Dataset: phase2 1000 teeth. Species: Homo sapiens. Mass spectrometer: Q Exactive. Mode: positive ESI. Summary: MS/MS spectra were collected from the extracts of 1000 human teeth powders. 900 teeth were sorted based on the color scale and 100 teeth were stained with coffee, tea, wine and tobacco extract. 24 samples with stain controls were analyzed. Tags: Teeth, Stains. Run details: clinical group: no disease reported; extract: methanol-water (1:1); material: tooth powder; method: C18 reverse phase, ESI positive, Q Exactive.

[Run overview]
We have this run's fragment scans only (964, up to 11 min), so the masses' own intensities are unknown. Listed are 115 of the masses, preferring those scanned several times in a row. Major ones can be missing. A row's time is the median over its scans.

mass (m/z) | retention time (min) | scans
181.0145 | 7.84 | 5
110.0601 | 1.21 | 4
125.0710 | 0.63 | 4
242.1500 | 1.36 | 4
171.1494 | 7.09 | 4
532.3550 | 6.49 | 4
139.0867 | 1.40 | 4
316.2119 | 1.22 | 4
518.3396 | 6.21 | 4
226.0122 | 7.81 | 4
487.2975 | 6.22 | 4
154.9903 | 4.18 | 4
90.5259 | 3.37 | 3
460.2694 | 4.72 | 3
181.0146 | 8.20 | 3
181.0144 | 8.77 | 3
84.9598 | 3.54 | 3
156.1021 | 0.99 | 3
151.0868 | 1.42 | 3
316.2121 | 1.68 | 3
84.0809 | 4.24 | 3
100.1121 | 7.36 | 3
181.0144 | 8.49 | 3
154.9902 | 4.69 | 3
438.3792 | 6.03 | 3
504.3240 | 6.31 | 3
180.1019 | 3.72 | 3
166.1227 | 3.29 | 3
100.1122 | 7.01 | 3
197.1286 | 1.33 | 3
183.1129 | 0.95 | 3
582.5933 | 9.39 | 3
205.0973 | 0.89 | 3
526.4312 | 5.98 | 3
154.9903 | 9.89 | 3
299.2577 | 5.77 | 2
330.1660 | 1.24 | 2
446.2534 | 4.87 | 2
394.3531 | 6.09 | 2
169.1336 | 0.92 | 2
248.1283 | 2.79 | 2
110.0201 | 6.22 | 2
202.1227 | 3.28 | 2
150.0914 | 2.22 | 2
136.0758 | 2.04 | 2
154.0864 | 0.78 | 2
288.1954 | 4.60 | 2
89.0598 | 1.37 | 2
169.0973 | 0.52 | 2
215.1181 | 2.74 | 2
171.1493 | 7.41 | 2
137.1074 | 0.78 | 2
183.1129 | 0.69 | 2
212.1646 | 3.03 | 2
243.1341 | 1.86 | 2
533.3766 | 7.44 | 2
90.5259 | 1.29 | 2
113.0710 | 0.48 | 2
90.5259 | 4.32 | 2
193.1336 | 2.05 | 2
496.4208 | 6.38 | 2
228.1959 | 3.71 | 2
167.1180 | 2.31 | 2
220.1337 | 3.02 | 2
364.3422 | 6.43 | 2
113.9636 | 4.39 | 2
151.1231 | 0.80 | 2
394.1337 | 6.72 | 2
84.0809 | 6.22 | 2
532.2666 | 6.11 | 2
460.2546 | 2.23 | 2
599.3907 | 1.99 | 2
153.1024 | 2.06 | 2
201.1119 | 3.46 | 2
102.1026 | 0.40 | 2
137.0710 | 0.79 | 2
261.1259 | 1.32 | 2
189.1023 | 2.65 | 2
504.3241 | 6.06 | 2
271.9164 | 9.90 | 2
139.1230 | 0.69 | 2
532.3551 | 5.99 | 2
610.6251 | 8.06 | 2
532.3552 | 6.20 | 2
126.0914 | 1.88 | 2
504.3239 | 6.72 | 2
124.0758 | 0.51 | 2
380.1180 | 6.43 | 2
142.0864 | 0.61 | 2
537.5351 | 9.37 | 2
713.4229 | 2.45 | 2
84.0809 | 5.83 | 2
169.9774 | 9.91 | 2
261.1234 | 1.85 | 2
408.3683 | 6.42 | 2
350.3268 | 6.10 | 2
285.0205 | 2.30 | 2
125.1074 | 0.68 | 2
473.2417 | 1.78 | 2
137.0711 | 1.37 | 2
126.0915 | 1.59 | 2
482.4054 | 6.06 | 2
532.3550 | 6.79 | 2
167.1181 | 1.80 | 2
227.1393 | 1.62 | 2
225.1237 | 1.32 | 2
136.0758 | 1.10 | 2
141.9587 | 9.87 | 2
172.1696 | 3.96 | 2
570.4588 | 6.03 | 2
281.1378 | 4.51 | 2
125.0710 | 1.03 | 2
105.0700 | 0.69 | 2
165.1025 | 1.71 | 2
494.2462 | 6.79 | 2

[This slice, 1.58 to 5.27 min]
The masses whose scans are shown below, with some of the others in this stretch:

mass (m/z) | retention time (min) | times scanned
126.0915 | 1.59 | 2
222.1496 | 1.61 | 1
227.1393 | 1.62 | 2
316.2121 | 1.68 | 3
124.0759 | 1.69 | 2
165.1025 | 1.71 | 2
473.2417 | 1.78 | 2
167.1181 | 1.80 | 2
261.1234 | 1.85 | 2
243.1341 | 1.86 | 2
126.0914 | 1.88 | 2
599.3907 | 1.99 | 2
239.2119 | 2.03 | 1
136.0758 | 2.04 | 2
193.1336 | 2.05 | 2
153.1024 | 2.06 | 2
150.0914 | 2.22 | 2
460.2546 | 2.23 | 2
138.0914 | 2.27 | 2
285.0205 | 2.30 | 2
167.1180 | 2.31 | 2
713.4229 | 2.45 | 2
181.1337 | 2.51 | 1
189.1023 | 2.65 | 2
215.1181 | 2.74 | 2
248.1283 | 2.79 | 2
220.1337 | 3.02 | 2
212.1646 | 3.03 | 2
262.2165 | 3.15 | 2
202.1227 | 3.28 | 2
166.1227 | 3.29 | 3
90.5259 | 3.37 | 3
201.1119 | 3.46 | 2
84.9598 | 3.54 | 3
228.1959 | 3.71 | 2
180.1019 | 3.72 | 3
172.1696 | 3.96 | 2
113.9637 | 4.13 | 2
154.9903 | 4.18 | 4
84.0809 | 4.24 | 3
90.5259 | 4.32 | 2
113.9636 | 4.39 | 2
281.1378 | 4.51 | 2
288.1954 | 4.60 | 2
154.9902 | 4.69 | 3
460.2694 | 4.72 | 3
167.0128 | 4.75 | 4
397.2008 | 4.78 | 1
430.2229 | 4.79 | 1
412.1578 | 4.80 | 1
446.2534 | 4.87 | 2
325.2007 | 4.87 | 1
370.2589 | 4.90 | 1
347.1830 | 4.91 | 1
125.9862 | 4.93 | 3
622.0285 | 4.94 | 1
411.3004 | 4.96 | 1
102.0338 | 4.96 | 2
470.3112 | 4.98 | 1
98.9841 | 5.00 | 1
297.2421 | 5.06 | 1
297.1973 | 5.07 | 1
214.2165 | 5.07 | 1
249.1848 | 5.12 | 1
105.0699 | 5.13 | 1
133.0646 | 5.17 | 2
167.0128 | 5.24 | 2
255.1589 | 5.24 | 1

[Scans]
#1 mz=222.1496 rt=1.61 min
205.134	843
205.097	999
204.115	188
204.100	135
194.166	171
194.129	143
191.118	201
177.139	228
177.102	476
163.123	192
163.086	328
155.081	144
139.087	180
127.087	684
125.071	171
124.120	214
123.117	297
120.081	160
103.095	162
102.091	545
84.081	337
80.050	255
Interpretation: Best ion formula, uncertain: C13H20NO2+. A better scan would help confirm this.

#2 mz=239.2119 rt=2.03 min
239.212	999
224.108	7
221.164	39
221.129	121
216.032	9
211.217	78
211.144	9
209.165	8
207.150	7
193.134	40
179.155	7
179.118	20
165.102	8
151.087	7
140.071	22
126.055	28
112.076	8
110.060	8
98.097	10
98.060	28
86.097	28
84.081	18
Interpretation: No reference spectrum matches. No formula scored well. Mass differences fit CO to 211.217. Fragments with one fitting formula: 98.097 C6H12N+, 98.060 C5H8NO+, 86.097 C5H12N+, 84.081 C5H10N+. Often a marker: 86.097 (leucine or isoleucine immonium); isomers are possible.

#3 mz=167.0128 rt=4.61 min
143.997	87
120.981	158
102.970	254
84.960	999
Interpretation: Reads as inorganic or metal-containing ion.

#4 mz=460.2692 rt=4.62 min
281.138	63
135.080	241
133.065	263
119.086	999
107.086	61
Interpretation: [M+Na]+ of C25H35N5O2; best candidate, uncertain: N=C(N)c1ccc(OCCCC2CCN(CCCOc3ccc(C(=N)N)cc3)CC2)cc1. A better scan would help confirm this.
Assigned peaks: m/z 107.086 C8H11+; m/z 119.086 C9H11+; m/z 133.065 C9H9O+; m/z 135.080 C9H11O+; m/z 281.138 C14H18N4NaO+
Chance of each structure for C25H35N5O2 [M+Na]+: 60% N=C(N)c1ccc(OCCCC2CCN(CCCOc3ccc(C(=N)N)cc3)CC2)cc1; 40% something else

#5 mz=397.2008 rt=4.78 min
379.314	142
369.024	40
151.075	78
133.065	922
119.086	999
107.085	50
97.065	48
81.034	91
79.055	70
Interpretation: Ion formula C24H29O5+; adduct and structure open. A better scan would help confirm this.
Assigned peaks: m/z 79.055 C6H7+; m/z 81.034 C5H5O+; m/z 97.065 C6H9O+; m/z 107.085 C8H11+; m/z 119.086 C9H11+; m/z 133.065 C9H9O+; m/z 151.075 C9H11O2+
Chance of each structure for C24H30O6 [M+H-H2O]+: 17% Dimethyldibenzylidene sorbitol, Cc1ccc(C2OC3COC(c4ccc(C)c(C)c4)OC3C(C(O)CO)O2)cc1C; 6% Cc1ccc(C)c(C2OC3COC(c4cc(C)ccc4C)OC3C(C(O)CO)O2)c1; 77% something else

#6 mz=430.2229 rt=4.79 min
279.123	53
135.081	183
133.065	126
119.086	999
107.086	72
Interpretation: C24H32NO6+; most likely C24H28O6 as [M+NH4]+. No structure assigned.
Assigned peaks: m/z 107.086 C8H11+; m/z 119.086 C9H11+; m/z 133.065 C9H9O+; m/z 135.081 C9H11O+; m/z 279.123 C15H19O5+

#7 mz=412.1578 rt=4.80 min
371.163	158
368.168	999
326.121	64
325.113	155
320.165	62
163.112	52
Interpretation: Likely iron adduct ion: FeC16H36O6S+.

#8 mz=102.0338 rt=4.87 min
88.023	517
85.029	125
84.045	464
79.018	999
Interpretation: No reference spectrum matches. No formula scored well.

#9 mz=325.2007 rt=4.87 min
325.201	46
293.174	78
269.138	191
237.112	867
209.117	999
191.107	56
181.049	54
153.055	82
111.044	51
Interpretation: C18H29O5+; most likely C18H28O5 as [M+H]+. No structure assigned.
Assigned peaks: m/z 111.044 C6H7O2+; m/z 153.055 C8H9O3+; m/z 181.049 C9H9O4+; m/z 191.107 C12H15O2+; m/z 209.117 C12H17O3+; m/z 237.112 C13H17O4+; m/z 269.138 C14H21O5+; m/z 293.174 C17H25O4+; m/z 325.201 C18H29O5+ precursor

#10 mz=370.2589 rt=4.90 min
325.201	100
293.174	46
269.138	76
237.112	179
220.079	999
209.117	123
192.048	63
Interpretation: Ion formula C20H36NO5+; adduct and structure open. A better scan would help confirm this. Much of the strong signal is not assigned to this ion.

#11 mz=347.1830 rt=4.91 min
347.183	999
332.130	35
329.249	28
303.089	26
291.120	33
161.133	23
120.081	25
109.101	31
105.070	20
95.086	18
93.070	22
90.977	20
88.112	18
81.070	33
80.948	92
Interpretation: Elutes with scan 9, and together they fit one molecule, C18H28O5, as [M+H]+ there and [M+Na]+ here. From this scan alone: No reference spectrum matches. No formula scored well. Mass differences fit C4H8 to 291.120. Fragments with one fitting formula: 161.133 C12H17+, 120.081 C8H10N+, 109.101 C8H13+, 105.070 C8H9+, 95.086 C7H11+, 93.070 C7H9+, 88.112 C5H14N+, 81.070 C6H9+. Often a marker: 120.081 (phenylalanine immonium); isomers are possible.

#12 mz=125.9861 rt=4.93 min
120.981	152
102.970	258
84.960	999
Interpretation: Likely calcium adduct ion: CaC3H4NO2+.

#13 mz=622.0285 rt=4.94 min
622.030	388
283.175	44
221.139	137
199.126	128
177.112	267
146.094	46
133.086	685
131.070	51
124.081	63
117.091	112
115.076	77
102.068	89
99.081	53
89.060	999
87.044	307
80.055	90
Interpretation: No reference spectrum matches. No formula scored well. Fragments with one fitting formula: 133.086 C6H13O3+, 131.070 C6H11O3+, 117.091 C6H13O2+, 115.076 C6H11O2+, 99.081 C6H11O+, 89.060 C4H9O2+, 87.044 C4H7O2+. Often a marker: 133.086 (polyethylene glycol unit), 89.060 (polyethylene glycol unit); isomers are possible.

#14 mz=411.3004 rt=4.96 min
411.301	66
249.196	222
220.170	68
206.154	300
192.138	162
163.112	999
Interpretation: [M+H]+ of C26H38N2O2; a weak lead is Cc1cc(CN2CCCN(Cc3cc(C)cc(C(C)C)c3O)C2)c(O)c(C(C)C)c1 or something close to it.
Assigned peaks: m/z 163.112 C11H15O+; m/z 192.138 C12H18NO+; m/z 206.154 C13H20NO+; m/z 220.170 C14H22NO+; m/z 249.196 C15H25N2O+; m/z 411.301 C26H39N2O2+ precursor
Chance of each structure for C26H38N2O2 [M+H]+: 34% Cc1cc(CN2CCCN(Cc3cc(C)cc(C(C)C)c3O)C2)c(O)c(C(C)C)c1; 17% CC(C)(C)c1ccc(O)c(CN2CCCN(Cc3cc(C(C)(C)C)ccc3O)C2)c1; 7% Cc1c(C)c(CN2CCCN(Cc3c(C)c(C)c(O)c(C)c3C)C2)c(C)c(C)c1O; 5% Cc1cc(CN2CCCN(Cc3cc(C)c(O)c(C(C)C)c3)C2)cc(C(C)C)c1O; 37% something else

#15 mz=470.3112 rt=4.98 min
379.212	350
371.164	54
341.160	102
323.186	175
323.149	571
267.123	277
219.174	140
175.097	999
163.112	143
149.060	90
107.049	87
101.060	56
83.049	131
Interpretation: C25H44NO7+; most likely C25H40O7 as [M+NH4]+. No structure assigned.
Assigned peaks: m/z 83.049 C5H7O+; m/z 101.060 C5H9O2+; m/z 107.049 C7H7O+; m/z 149.060 C9H9O2+; m/z 163.112 C11H15O+; m/z 175.097 C8H15O4+; m/z 219.174 C15H23O+; m/z 267.123 C14H19O5+; m/z 323.186 C18H27O5+; m/z 341.160 C17H25O7+
Chance of each structure for C25H40O7 [M+NH4]+: 20% CCC(=O)OCC(CO)(CO)COC(=O)CCc1cc(C(C)(C)C)c(O)c(C(C)(C)C)c1 (in silico); 80% something else

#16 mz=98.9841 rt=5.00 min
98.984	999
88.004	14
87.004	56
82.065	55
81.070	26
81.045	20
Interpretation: Best ion formula, uncertain: H4O4P+. Possibly formed in the source.

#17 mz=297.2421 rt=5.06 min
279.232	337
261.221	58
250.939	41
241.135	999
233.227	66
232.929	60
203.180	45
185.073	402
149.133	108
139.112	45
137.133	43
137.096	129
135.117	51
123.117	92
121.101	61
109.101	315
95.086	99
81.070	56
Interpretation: C18H33O3+; most likely C18H32O3 as [M+H]+. No structure assigned. Much of the strong signal is not assigned to this ion.

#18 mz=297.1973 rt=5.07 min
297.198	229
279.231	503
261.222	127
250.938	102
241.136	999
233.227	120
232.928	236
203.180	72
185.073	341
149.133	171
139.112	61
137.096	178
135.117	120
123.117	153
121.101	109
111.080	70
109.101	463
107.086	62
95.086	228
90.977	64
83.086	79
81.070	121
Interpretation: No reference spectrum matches. No formula scored well. Mass differences fit HCl to 261.222, C4H8 to 241.136. Fragments with one fitting formula: 149.133 C11H17+, 139.112 C9H15O+, 137.096 C9H13O+, 135.117 C10H15+, 123.117 C9H15+, 121.101 C9H13+, 111.080 C7H11O+, 109.101 C8H13+, 107.086 C8H11+, 95.086 C7H11+, 83.086 C6H11+, 81.070 C6H9+.

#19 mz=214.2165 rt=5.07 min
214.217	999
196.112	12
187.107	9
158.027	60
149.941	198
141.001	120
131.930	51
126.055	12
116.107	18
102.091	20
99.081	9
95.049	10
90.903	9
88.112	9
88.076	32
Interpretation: Best ion formula, uncertain: C13H28NO+.

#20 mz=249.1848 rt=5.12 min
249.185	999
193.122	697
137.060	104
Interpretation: Likely 3',5'-Bis(tert-butyl)-4'-hydroxyacetophenone, CC(=O)c1cc(C(C)(C)C)c(O)c(C(C)(C)C)c1 (C16H24O2, [M+H]+).
Assigned peaks: m/z 137.060 C8H9O2+; m/z 193.122 C12H17O2+ (piece *c1cc(C(C)=O)cc(C(C)(C)C)c1O); m/z 249.185 C16H25O2+ precursor
Chance of each structure for C16H24O2 [M+H]+: 86% 3',5'-Bis(tert-butyl)-4'-hydroxyacetophenone, CC(=O)c1cc(C(C)(C)C)c(O)c(C(C)(C)C)c1; 4% 1-(3,5-dibutyl-4-hydroxyphenyl)ethanone, CCCCc1cc(C(C)=O)cc(CCCC)c1O; 10% something else

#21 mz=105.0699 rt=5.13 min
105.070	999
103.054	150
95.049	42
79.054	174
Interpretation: Ion formula C8H9+; adduct and structure open.

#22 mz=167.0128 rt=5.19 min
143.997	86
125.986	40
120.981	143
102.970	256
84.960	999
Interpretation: Reads as inorganic or metal-containing ion.

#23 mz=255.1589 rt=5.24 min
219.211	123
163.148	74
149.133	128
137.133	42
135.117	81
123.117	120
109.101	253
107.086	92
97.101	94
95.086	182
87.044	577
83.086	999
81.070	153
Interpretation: C14H23O4+; most likely C14H22O4 as [M+H]+. No structure assigned.
Assigned peaks: m/z 81.070 C6H9+; m/z 83.086 C6H11+; m/z 87.044 C4H7O2+; m/z 95.086 C7H11+; m/z 97.101 C7H13+; m/z 107.086 C8H11+; m/z 109.101 C8H13+; m/z 123.117 C9H15+; m/z 135.117 C10H15+; m/z 137.133 C10H17+; m/z 149.133 C11H17+; m/z 163.148 C12H19+
Chance of each structure for C14H22O4 [M+H]+: 47% 6-(2-methylprop-2-enoyloxy)hexyl 2-methylprop-2-enoate, C=C(C)C(=O)OCCCCCCOC(=O)C(=C)C; 13% 6-but-2-enoyloxyhexyl but-2-enoate, CC=CC(=O)OCCCCCCOC(=O)C=CC; 4% C=C(C)C(=O)OCCC(C)CCOC(=O)C(=C)C; 36% something else

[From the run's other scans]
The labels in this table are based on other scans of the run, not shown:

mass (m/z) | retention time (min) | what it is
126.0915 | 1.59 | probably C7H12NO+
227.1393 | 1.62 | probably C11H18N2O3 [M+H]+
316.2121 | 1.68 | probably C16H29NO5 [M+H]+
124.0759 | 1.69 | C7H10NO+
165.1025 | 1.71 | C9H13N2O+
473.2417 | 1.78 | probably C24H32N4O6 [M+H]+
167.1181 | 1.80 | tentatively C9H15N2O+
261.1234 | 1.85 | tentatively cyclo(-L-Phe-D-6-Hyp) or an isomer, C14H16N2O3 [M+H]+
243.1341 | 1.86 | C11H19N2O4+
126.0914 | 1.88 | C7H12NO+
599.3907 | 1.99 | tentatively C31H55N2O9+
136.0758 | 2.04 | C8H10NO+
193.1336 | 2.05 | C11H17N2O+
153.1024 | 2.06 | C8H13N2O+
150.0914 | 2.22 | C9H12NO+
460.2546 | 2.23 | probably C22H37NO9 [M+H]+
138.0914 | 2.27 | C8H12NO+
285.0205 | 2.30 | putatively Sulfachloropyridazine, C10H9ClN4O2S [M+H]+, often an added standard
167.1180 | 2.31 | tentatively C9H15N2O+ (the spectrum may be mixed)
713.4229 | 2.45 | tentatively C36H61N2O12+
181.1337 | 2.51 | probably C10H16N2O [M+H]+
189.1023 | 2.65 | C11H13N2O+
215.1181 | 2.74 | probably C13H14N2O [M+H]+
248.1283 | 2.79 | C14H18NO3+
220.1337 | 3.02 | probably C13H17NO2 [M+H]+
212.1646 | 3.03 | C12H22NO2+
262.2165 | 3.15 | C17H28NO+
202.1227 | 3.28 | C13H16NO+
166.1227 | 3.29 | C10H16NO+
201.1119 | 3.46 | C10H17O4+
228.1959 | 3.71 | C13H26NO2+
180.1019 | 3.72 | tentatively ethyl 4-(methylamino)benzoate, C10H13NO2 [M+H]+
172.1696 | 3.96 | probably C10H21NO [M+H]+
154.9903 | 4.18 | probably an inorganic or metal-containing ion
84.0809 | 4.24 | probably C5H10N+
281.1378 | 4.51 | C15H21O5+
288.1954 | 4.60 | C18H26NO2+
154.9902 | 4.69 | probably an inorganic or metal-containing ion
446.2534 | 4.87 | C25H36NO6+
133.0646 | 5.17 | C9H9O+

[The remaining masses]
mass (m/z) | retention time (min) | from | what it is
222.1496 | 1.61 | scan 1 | tentatively C13H20NO2+
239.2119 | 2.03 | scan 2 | not assigned
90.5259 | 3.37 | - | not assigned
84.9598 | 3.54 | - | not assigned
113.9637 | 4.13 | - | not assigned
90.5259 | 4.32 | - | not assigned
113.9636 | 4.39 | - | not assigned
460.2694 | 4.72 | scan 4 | tentatively N=C(N)c1ccc(OCCCC2CCN(CCCOc3ccc(C(=N)N)cc3)CC2)cc1, C25H35N5O2 [M+Na]+
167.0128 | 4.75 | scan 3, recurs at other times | probably an inorganic or metal-containing ion (perhaps background, or a peak's tail)
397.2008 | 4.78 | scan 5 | probably C24H29O5+
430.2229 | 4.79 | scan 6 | probably C24H28O6 [M+NH4]+
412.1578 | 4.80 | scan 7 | probably an iron adduct ion
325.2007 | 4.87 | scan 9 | probably C18H28O5 [M+H]+
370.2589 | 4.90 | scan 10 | probably C20H36NO5+ (the spectrum may be mixed)
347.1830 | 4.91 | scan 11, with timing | probably [M+Na]+ of the molecule that gives 325.2007 (C18H28O5)
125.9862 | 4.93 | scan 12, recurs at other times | probably a calcium adduct ion (perhaps background, or a peak's tail)
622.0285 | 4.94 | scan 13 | not assigned
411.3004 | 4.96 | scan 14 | tentatively Cc1cc(CN2CCCN(Cc3cc(C)cc(C(C)C)c3O)C2)c(O)c(C(C)C)c1 or an isomer, C26H38N2O2 [M+H]+
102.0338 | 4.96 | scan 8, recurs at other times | not assigned (perhaps background, or a peak's tail)
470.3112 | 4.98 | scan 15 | probably C25H40O7 [M+NH4]+
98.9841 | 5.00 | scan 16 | tentatively H4O4P+
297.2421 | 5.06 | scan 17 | probably C18H32O3 [M+H]+ (the spectrum may be mixed)
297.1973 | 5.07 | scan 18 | not assigned
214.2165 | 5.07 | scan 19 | tentatively C13H28NO+
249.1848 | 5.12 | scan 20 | likely 3',5'-Bis(tert-butyl)-4'-hydroxyacetophenone, C16H24O2 [M+H]+, usually a lab contaminant
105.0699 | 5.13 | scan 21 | probably C8H9+
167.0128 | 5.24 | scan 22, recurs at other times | probably an inorganic or metal-containing ion (perhaps background, or a peak's tail)
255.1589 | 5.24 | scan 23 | probably C14H22O4 [M+H]+

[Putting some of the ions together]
- At 4.87 min, 2 masses probably come from one molecule, C18H28O5: 325.2007 [M+H]+ and 347.1830 [M+Na]+.